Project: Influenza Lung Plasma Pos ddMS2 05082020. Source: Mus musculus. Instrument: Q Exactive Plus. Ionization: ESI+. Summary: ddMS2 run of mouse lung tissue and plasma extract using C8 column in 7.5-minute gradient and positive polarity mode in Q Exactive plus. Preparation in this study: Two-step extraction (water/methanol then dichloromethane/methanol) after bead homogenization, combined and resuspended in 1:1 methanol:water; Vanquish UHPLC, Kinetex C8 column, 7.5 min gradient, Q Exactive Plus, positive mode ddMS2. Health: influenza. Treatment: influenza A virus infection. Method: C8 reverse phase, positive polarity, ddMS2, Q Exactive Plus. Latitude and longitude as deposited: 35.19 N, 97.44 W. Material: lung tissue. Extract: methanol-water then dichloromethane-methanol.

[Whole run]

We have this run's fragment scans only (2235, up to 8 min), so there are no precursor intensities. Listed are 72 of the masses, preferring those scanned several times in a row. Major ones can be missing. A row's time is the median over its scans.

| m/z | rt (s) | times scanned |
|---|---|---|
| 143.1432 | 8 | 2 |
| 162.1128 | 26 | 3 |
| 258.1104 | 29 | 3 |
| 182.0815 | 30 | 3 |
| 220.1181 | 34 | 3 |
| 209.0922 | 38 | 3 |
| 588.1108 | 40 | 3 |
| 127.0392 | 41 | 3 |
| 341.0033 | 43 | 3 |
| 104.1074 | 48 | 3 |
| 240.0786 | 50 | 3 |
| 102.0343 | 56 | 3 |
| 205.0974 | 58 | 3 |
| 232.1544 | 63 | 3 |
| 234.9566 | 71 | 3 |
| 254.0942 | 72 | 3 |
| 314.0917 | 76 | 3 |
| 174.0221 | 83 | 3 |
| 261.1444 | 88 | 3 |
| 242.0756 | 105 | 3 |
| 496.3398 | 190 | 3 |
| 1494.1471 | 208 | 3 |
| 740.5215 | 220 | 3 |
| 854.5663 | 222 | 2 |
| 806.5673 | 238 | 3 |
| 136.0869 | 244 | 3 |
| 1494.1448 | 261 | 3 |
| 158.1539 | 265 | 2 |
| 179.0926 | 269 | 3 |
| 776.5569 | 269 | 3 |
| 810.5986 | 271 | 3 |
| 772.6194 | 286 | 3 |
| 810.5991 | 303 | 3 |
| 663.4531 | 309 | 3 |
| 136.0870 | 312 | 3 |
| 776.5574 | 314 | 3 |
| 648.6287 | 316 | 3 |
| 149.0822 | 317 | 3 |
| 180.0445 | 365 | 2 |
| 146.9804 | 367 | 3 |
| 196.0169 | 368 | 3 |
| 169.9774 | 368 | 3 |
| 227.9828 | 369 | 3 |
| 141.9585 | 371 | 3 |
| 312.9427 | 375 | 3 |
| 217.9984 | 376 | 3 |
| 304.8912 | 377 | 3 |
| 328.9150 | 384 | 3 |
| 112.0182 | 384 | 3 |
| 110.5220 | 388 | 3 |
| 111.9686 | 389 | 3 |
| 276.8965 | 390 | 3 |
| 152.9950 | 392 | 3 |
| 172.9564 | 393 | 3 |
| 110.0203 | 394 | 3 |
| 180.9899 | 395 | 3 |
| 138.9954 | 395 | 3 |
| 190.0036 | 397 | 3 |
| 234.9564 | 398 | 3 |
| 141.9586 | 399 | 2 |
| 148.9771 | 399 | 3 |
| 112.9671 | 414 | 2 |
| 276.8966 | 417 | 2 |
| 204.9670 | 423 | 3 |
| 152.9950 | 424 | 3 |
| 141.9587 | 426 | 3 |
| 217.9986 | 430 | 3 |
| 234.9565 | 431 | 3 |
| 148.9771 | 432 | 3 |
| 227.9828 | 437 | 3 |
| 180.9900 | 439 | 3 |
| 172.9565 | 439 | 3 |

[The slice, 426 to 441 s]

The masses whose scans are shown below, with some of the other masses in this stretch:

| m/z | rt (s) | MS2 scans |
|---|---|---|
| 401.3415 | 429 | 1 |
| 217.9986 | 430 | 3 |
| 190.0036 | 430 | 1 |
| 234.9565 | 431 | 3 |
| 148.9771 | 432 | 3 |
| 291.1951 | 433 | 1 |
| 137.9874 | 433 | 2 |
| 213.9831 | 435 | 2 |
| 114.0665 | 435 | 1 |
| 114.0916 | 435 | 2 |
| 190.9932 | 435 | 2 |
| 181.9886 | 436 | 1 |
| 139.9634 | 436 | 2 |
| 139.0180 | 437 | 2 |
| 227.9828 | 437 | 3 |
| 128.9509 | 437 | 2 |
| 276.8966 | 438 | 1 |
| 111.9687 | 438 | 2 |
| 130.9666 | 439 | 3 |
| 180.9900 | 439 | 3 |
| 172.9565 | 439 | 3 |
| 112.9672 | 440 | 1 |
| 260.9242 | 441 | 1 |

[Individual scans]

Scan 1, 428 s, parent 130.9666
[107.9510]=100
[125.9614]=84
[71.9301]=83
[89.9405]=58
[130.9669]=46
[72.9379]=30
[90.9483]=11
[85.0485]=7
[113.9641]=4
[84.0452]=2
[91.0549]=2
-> Likely inorganic or metal-containing ion. Estimated probability 0.80.

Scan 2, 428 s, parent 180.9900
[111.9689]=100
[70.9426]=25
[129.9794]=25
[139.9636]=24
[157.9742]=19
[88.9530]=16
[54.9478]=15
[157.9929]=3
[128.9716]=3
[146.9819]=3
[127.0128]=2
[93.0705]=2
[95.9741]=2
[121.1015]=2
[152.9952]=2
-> Likely inorganic or metal-containing ion. Estimated probability 0.80.

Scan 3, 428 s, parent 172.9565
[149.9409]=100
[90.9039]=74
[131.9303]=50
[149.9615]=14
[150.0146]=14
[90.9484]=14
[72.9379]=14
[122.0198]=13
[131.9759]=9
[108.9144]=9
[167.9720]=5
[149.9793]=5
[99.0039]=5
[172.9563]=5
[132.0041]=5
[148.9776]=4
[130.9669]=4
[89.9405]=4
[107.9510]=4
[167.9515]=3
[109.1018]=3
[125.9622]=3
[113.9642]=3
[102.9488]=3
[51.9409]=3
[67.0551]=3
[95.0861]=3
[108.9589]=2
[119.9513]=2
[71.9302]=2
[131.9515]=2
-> Likely inorganic or metal-containing ion. Estimated probability 0.80.

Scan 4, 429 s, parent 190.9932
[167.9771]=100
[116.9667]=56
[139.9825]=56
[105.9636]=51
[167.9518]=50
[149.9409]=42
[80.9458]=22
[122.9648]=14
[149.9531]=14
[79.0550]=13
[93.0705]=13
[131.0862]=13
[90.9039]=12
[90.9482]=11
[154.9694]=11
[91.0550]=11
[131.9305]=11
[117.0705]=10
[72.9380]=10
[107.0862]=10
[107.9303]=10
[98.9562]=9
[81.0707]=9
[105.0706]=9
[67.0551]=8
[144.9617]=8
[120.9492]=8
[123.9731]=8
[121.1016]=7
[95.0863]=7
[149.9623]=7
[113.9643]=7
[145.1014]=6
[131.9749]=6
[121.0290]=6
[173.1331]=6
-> Likely inorganic or metal-containing ion. Estimated probability 0.80.

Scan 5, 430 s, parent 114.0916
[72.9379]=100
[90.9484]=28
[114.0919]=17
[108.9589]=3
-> Tentative composition C6H12NO+. Some main peaks are unassigned, so the spectrum may be mixed.

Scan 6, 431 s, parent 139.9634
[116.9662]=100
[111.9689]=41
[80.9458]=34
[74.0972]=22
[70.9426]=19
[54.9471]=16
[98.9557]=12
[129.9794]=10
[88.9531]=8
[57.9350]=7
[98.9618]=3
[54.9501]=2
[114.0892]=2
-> Likely inorganic or metal-containing ion. Estimated probability 0.80.

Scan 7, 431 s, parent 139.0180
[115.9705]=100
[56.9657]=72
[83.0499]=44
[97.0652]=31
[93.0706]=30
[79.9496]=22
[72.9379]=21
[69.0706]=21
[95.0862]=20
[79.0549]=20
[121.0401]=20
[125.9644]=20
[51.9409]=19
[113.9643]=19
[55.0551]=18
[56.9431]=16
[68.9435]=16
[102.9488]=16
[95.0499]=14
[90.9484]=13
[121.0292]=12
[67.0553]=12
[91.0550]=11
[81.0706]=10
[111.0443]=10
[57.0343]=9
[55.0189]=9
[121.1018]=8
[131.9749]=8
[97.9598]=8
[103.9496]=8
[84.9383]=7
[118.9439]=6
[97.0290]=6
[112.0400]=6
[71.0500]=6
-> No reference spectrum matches. No confident formula. Fragments with one fitting formula: 71.0500 C4H7O+, 57.0343 C3H5O+, 55.0551 C4H7+.

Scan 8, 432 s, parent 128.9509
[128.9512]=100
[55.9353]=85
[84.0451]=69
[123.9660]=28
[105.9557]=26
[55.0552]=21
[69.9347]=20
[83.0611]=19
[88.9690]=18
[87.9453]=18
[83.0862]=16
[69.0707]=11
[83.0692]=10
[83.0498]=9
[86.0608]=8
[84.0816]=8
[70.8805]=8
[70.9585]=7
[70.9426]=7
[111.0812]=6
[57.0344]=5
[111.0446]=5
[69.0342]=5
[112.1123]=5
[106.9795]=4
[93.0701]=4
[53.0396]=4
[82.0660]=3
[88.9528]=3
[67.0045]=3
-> Tentative composition C2H3Cl2O2+. Some main peaks are unassigned, so the spectrum may be mixed.

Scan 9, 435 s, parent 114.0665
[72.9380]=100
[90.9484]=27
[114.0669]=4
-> Tentative composition C4H8N3O+. Some main peaks are unassigned, so the spectrum may be mixed.

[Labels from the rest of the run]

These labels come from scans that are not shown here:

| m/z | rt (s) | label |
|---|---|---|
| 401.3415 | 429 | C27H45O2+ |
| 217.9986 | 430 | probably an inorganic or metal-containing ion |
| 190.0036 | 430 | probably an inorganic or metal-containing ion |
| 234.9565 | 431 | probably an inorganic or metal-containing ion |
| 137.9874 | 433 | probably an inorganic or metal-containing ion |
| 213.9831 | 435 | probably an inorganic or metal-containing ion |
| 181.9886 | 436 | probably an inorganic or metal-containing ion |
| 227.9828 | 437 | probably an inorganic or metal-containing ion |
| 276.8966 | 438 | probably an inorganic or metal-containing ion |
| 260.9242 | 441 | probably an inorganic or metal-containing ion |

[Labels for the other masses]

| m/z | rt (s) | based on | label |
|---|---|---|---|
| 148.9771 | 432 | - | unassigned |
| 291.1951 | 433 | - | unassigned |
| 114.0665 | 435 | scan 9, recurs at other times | tentatively C4H8N3O+ (the spectrum may be mixed) (perhaps background, or a peak's tail) |
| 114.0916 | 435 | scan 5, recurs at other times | tentatively C6H12NO+ (the spectrum may be mixed) (perhaps background, or a peak's tail) |
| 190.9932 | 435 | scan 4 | probably an inorganic or metal-containing ion |
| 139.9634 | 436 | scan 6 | probably an inorganic or metal-containing ion |
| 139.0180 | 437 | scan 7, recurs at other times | unassigned (perhaps background, or a peak's tail) |
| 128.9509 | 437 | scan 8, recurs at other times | tentatively C2H3Cl2O2+ (the spectrum may be mixed) (perhaps background, or a peak's tail) |
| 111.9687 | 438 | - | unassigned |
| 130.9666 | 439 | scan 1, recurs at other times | probably an inorganic or metal-containing ion (perhaps background, or a peak's tail) |
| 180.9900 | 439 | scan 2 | probably an inorganic or metal-containing ion |
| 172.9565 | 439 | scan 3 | probably an inorganic or metal-containing ion |
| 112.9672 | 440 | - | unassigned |